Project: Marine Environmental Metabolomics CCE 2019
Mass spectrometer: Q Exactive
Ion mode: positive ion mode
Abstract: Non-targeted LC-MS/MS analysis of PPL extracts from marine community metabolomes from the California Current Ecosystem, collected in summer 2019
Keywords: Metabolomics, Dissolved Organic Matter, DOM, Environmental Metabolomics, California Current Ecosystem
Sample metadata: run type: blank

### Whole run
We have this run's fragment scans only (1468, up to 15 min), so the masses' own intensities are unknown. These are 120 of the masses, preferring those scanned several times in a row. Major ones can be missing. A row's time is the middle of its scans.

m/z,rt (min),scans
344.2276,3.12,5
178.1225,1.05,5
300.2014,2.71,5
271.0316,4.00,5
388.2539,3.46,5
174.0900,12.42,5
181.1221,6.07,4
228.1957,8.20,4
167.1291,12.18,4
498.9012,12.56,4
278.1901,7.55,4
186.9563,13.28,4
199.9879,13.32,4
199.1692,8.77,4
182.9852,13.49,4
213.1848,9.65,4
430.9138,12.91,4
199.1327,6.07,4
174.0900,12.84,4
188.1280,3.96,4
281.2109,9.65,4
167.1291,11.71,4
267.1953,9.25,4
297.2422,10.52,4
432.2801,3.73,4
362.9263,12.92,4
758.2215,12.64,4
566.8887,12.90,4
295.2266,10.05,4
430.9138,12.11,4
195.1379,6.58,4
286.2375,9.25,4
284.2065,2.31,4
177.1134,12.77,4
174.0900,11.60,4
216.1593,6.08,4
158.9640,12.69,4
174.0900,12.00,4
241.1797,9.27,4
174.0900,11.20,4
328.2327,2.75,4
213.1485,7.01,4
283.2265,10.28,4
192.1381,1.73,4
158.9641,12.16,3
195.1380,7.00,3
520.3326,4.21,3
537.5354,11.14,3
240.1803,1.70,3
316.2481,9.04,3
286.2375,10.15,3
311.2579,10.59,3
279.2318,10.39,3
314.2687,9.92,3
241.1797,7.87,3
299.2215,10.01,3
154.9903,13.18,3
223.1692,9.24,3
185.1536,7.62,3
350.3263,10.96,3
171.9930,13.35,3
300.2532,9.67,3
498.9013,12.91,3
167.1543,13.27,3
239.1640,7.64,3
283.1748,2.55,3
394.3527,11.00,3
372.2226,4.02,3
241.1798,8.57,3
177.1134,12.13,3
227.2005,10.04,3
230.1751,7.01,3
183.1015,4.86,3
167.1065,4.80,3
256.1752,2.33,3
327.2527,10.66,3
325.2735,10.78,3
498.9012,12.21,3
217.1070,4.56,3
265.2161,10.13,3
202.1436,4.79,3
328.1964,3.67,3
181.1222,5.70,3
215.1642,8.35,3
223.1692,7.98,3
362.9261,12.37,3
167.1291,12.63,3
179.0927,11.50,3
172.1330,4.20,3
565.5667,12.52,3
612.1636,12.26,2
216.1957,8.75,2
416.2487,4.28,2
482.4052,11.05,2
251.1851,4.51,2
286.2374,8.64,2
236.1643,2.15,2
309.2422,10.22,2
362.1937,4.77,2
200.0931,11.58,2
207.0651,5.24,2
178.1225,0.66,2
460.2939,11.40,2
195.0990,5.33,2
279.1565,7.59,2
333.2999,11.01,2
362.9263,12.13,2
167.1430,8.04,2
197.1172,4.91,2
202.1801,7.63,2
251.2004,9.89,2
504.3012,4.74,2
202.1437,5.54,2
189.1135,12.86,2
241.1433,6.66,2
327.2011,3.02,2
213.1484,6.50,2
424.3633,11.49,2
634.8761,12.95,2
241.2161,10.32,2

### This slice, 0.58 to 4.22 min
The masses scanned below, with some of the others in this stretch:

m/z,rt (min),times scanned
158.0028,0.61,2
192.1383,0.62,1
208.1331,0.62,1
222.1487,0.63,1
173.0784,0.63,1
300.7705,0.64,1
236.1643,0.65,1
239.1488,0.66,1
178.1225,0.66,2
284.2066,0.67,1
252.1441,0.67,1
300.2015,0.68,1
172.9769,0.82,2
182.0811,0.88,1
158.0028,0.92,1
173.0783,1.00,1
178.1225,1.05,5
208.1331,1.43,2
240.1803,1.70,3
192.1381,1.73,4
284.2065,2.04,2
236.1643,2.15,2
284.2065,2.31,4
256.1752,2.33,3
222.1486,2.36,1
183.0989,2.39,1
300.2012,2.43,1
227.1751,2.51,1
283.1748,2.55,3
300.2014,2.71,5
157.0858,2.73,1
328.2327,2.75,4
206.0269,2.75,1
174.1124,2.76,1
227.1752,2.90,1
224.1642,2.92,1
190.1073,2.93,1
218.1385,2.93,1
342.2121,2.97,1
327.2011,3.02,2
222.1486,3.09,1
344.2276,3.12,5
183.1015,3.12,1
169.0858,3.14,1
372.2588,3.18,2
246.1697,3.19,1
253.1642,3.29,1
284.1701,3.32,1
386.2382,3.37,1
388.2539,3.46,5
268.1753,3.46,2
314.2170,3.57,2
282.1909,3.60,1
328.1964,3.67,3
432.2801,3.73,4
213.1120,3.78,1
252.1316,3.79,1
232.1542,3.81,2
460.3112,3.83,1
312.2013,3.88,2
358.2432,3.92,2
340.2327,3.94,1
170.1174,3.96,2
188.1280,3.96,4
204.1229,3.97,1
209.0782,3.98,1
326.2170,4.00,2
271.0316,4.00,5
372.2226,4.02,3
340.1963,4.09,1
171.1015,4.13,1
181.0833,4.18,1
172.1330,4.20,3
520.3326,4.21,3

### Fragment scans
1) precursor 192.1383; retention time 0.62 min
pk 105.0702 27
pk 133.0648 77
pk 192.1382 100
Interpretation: Ion formula C12H18NO+; adduct and structure open.
Candidates for C12H18NO [M]+, with the chance of each: trimethyl-[2-(4-methylphenyl)-2-oxoethyl]azanium, Cc1ccc(C(=O)C[N+](C)(C)C)cc1: 0.39; not listed: 0.61

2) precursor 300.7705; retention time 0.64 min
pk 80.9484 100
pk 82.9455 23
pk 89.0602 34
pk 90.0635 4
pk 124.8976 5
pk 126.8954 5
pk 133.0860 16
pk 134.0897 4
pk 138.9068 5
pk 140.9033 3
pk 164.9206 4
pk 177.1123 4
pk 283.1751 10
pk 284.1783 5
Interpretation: Likely inorganic or metal-containing ion.

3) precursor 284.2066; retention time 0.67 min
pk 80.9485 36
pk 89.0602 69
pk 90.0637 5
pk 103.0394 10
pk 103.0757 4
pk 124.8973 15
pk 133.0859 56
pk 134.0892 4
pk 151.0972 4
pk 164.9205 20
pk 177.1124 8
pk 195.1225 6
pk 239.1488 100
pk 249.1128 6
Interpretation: Losses from the precursor: C2H7N to 239.1488. C12H30NO6+; most likely C12H26O6 as [M+NH4]+. No structure assigned.

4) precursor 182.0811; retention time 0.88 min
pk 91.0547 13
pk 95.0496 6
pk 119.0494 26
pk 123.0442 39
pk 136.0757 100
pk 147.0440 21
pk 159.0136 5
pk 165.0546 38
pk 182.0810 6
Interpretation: Level 2: Tyrosine | C9H11NO3 | [M+H]+ | NC(Cc1ccc(O)cc1)C(=O)O Isomers are not excluded. Compound class: Carboxylic acids and derivatives.

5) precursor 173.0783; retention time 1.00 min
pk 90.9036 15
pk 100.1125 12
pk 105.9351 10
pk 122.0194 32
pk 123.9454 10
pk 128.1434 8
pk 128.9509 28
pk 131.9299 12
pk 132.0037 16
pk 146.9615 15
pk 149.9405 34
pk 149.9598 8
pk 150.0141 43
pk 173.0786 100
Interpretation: Likely inorganic or metal-containing ion. This scan alone may not settle the call.

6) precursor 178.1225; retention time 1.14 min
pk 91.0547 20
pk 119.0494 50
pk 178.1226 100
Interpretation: Losses from the precursor: C3H9N to 119.0494. Ion formula C11H16NO+; adduct and structure open.
Candidates for C11H16NO [M]+, with the chance of each: trimethyl(phenacyl)azanium, C[N+](C)(C)CC(=O)c1ccccc1: 0.28; (2-formylphenyl)methyl-trimethylazanium, C[N+](C)(C)Cc1ccccc1C=O: 0.18; [(E)-2-(4-hydroxyphenyl)ethenyl]-trimethylazanium, C[N+](C)(C)C=Cc1ccc(O)cc1: 0.13; trimethyl-(4-methylbenzoyl)azanium, Cc1ccc(C(=O)[N+](C)(C)C)cc1: 0.05; not listed: 0.36

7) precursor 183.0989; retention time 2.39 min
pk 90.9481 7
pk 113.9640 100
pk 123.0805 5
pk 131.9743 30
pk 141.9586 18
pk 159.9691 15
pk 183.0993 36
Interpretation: Best ion formula, uncertain: C6H11N6O+. This spectrum alone may not be enough to confirm it. Much of the strong signal is not assigned to this ion.

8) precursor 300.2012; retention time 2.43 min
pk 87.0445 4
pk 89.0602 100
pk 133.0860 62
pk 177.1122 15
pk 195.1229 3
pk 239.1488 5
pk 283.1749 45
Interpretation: C12H26O7, seen as [M+NH4]+; assigned to Hexaethylene glycol, OCCOCCOCCOCCOCCOCCO. Likely class: Organooxygen compounds.
Candidates for C12H26O7 [M+NH4]+, with the chance of each: Hexaethylene glycol, OCCOCCOCCOCCOCCOCCO: 0.95; not listed: 0.05

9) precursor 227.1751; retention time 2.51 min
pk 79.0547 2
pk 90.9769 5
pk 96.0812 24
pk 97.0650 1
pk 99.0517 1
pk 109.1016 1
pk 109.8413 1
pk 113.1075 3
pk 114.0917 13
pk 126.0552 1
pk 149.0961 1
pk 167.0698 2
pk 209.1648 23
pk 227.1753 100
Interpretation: Ion formula C12H23N2O2+; adduct and structure open.

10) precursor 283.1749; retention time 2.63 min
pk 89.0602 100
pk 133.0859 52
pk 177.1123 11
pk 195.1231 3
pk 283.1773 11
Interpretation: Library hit: Hexaethylene glycol; C12H26O7; [M+H]+; OCCOCCOCCOCCOCCOCCO.

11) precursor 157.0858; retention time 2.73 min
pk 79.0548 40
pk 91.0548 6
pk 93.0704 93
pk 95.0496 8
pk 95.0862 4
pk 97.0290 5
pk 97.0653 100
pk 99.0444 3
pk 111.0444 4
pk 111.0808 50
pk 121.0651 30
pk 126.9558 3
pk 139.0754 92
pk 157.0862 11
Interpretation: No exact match. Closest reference: Terrein, CC=CC1=CC(=O)C(O)C1O ([M+H]+ 155.0703), shifted by +2.0157 (+H2). 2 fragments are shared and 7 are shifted. Ion C8H13O3+, neutral C8H12O3. The scaffold is a hypothesis.

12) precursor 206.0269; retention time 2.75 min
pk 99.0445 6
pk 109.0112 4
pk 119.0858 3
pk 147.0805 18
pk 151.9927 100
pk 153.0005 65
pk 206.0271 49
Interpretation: Best ion formula, uncertain: C10H8NO2S+. This ion alone may not settle the call.

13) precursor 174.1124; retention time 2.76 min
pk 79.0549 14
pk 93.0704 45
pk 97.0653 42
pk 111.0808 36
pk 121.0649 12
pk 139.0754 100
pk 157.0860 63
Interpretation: Appears at about the same time as scan 11, and together they fit one molecule, C8H12O3, as [M+H]+ there and [M+NH4]+ here. The ion is then C8H16NO3+.

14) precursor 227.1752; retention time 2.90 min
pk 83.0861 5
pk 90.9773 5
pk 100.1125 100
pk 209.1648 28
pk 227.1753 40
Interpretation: Ion formula C12H23N2O2+; adduct and structure open.

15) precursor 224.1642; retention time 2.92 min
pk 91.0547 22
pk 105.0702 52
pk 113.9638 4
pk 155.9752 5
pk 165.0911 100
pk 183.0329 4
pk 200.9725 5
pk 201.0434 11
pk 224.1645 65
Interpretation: Ion formula C13H22NO2+; adduct and structure open.

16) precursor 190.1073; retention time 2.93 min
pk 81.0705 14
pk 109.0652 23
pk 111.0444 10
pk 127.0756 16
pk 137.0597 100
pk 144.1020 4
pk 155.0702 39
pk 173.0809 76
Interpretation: Ion formula C8H16NO4+; adduct and structure open.

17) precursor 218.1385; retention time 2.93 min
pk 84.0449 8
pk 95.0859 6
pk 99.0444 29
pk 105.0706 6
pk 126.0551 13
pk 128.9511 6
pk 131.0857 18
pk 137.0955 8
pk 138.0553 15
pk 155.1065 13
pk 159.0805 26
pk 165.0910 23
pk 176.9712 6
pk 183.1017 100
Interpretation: Ion formula C10H20NO4+; adduct and structure open.

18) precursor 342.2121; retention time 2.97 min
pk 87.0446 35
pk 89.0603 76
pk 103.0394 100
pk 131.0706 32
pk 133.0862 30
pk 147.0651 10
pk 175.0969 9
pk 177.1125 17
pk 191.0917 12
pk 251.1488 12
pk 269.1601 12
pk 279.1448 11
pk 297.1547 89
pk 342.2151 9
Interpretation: Losses from the precursor: C2H7N to 297.1547, C3H9NO2 to 251.1488. Tentatively CCOC(=O)COCCOCCOCCOCCOCCO or a related isomer (C14H28O8, [M+NH4]+).
Candidates for C14H28O8 [M+NH4]+, with the chance of each: CCOC(=O)COCCOCCOCCOCCOCCO: 0.42; not listed: 0.58

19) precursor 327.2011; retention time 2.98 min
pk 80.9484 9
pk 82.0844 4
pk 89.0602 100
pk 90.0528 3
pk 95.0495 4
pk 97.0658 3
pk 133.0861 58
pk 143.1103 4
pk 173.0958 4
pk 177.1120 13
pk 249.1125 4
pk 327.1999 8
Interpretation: C14H30O8, seen as [M+H]+; assigned to heptaethylene glycol, OCCOCCOCCOCCOCCOCCOCCO. Likely class: Organooxygen compounds.
Candidates for C14H30O8 [M+H]+, with the chance of each: heptaethylene glycol, OCCOCCOCCOCCOCCOCCOCCO: 0.95; not listed: 0.05

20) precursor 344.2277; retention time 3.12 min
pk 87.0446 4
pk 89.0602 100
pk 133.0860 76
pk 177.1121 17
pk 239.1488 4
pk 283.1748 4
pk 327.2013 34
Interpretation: C14H30O8, seen as [M+NH4]+; assigned to heptaethylene glycol, OCCOCCOCCOCCOCCOCCOCCO. Likely class: Organooxygen compounds.
Candidates for C14H30O8 [M+NH4]+, with the chance of each: heptaethylene glycol, OCCOCCOCCOCCOCCOCCOCCO: 0.96; not listed: 0.04

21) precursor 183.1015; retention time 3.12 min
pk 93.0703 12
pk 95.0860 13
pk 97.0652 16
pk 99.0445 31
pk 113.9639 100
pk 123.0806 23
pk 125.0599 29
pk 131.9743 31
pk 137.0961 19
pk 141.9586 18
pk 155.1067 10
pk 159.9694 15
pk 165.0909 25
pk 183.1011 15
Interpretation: Losses from the precursor: H2O to 165.0909, CO to 155.1067, CH2O2 to 137.0961, C2H4O2 to 123.0806. C10H15O3+; most likely C10H14O3 as [M+H]+. No structure assigned.

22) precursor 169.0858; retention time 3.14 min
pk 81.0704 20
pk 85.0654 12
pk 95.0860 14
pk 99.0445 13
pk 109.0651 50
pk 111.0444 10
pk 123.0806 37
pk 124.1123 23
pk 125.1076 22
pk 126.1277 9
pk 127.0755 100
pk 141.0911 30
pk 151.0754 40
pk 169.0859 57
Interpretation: Losses from the precursor: H2O to 151.0754, C2H2O to 127.0755, CH2O2 to 123.0806, C2H4O2 to 109.0651. C9H13O3+; most likely C9H12O3 as [M+H]+. No structure assigned. This scan alone may not settle the call.
Candidates for C9H12O3 [M+H]+, with the chance of each: 3-methyl-4,7-dioxooct-2-enal, CC(=O)CCC(=O)C(C)=CC=O: 0.06; 3-acetyl-4-methylhex-3-ene-2,5-dione, CC(=O)C(C)=C(C(C)=O)C(C)=O: 0.04; 4-acetylhept-3-ene-2,6-dione, CC(=O)C=C(CC(C)=O)C(C)=O: 0.04; CC(=O)C1=C(C)OC2OCCC12: 0.04; not listed: 0.82

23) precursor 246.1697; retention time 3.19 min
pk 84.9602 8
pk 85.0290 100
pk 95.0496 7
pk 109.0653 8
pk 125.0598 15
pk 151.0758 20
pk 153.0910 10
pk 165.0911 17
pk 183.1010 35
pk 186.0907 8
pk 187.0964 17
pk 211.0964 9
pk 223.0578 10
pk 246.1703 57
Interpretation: Losses from the precursor: C3H9N to 187.0964. Best ion formula, uncertain: C12H24NO4+.

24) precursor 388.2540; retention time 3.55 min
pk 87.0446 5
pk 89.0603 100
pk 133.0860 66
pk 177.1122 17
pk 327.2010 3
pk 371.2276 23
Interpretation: C16H34O9, seen as [M+NH4]+; assigned to Octaethylene glycol, OCCOCCOCCOCCOCCOCCOCCOCCO. Likely class: Organooxygen compounds.
Candidates for C16H34O9 [M+NH4]+, with the chance of each: Octaethylene glycol, OCCOCCOCCOCCOCCOCCOCCOCCO: 0.91; not listed: 0.09

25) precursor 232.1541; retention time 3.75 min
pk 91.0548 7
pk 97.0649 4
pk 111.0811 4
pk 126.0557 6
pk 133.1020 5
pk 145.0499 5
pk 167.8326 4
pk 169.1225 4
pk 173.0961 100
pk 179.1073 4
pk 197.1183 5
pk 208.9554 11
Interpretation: Best ion formula, uncertain: C11H22NO4+. This spectrum alone may not be enough to confirm it. Much of the strong signal is not assigned to this ion.

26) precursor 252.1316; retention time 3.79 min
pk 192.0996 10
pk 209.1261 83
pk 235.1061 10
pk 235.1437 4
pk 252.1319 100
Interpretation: Losses from the precursor: NH3 to 235.1061, HNCO to 209.1261. Best ion formula, uncertain: C10H19N3NaO3+.

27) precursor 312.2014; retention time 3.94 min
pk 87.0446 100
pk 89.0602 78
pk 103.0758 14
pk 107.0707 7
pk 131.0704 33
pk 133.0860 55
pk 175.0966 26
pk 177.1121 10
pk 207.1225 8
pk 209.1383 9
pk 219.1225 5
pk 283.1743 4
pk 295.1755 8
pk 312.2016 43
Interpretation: C13H30NO7+; most likely C13H26O7 as [M+NH4]+. No structure assigned.
Candidates for C13H26O7 [M+NH4]+, with the chance of each: COCCOCCOCCOCCOCCC(=O)OC: 0.29; OCCOCCOCCOCCOCCOCC1CO1: 0.04; COCCOCCOCCOCCOCCOCC=O: 0.04; not listed: 0.63

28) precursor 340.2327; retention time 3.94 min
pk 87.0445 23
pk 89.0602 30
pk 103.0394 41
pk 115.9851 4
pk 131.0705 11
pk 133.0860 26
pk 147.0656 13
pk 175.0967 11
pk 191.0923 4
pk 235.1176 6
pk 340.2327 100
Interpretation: Best ion formula, uncertain: C15H34NO7+. This ion alone may not settle the call.

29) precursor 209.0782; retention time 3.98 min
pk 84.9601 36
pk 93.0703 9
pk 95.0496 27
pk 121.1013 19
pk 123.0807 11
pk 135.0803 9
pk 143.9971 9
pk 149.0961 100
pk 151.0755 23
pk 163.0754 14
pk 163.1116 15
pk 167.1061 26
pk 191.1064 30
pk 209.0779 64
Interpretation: Best ion formula, uncertain: C9H14NaO4+. Much of the strong signal is not assigned to this ion.

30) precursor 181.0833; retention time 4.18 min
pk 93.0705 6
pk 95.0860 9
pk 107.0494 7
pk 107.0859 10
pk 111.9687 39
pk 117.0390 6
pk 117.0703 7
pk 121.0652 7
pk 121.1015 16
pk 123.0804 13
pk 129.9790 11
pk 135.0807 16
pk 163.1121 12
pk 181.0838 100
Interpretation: Best ion formula, uncertain: C8H14NaO3+. This spectrum alone may not be enough to confirm it.

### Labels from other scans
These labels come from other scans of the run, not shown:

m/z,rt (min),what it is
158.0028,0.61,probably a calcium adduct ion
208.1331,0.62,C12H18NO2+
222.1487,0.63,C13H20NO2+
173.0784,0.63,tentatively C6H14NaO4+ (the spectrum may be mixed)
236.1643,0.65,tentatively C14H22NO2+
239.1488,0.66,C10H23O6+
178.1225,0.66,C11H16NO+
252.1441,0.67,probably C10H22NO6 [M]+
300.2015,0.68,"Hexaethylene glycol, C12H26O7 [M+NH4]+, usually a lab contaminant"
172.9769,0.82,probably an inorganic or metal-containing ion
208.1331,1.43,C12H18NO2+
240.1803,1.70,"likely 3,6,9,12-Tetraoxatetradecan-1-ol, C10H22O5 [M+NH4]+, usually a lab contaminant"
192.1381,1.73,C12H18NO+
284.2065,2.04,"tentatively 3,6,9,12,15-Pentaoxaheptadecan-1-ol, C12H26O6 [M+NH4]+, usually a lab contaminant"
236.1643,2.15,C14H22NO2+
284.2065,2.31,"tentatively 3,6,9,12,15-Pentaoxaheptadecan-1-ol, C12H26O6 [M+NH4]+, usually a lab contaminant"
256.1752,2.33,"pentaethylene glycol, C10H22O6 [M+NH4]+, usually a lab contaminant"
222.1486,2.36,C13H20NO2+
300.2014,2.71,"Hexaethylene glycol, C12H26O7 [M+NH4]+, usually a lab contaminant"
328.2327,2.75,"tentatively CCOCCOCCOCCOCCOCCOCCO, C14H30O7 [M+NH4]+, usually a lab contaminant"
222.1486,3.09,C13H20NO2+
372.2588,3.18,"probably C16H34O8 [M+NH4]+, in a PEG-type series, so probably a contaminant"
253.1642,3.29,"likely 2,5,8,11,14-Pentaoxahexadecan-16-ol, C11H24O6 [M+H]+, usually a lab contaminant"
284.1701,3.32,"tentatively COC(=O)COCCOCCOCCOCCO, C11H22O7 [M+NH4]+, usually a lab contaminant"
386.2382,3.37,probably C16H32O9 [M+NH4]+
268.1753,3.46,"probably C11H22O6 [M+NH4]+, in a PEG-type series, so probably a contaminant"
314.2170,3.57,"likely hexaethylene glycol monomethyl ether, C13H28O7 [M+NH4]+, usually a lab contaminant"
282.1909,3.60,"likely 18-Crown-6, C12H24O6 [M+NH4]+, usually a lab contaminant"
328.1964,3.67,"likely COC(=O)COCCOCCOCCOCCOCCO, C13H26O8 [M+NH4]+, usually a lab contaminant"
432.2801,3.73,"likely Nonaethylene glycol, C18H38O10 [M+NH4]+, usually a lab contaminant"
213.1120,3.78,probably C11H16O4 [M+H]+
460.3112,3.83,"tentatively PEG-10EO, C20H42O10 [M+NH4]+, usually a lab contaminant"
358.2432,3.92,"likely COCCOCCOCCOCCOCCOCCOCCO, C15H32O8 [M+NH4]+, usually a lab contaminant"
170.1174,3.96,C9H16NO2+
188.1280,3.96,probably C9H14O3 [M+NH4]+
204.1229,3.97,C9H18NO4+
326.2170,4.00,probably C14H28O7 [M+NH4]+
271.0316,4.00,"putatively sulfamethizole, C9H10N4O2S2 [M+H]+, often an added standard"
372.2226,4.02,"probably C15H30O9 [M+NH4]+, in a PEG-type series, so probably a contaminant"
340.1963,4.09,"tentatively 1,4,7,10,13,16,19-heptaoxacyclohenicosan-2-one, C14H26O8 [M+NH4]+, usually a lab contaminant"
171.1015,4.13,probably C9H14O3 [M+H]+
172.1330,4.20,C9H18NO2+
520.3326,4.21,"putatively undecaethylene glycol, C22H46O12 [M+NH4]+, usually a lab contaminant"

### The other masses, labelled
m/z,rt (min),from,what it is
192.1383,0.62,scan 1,C12H18NO+
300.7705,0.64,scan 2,probably an inorganic or metal-containing ion
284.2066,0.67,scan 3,probably C12H26O6 [M+NH4]+
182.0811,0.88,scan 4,"putatively Tyrosine, C9H11NO3 [M+H]+"
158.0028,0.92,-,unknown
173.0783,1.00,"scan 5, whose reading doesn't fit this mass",unknown
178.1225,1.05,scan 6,C11H16NO+
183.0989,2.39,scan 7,tentatively C6H11N6O+ (the spectrum may be mixed)
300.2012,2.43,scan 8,"Hexaethylene glycol, C12H26O7 [M+NH4]+, usually a lab contaminant"
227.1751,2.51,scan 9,C12H23N2O2+
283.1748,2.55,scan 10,"putatively Hexaethylene glycol, C12H26O7 [M+H]+, usually a lab contaminant"
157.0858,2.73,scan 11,probably C8H12O3 [M+H]+
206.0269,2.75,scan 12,tentatively C10H8NO2S+
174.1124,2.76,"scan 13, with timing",probably [M+NH4]+ of the molecule that gives 157.0858 (C8H12O3)
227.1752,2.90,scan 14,C12H23N2O2+
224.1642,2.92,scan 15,C13H22NO2+
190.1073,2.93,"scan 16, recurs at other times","C8H16NO4+ (perhaps background, or a peak's tail)"
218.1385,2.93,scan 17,C10H20NO4+
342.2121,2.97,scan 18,"tentatively CCOC(=O)COCCOCCOCCOCCOCCO or an isomer, C14H28O8 [M+NH4]+, usually a lab contaminant"
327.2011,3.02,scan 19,"heptaethylene glycol, C14H30O8 [M+H]+, usually a lab contaminant"
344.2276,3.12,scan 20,"heptaethylene glycol, C14H30O8 [M+NH4]+, usually a lab contaminant"
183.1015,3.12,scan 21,probably C10H14O3 [M+H]+
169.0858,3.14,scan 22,probably C9H12O3 [M+H]+
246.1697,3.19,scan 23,tentatively C12H24NO4+
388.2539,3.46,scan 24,"Octaethylene glycol, C16H34O9 [M+NH4]+, usually a lab contaminant"
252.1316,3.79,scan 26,tentatively C10H19N3NaO3+
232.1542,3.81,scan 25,tentatively C11H22NO4+ (the spectrum may be mixed)
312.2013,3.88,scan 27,"probably C13H26O7 [M+NH4]+, in a PEG-type series, so probably a contaminant"
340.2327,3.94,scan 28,tentatively C15H34NO7+
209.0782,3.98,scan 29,tentatively C9H14NaO4+ (the spectrum may be mixed)
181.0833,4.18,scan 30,tentatively C8H14NaO3+

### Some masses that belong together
- At 2.73 min, 2 masses probably come from one molecule, C8H12O3: 157.0858 [M+H]+ and 174.1124 [M+NH4]+.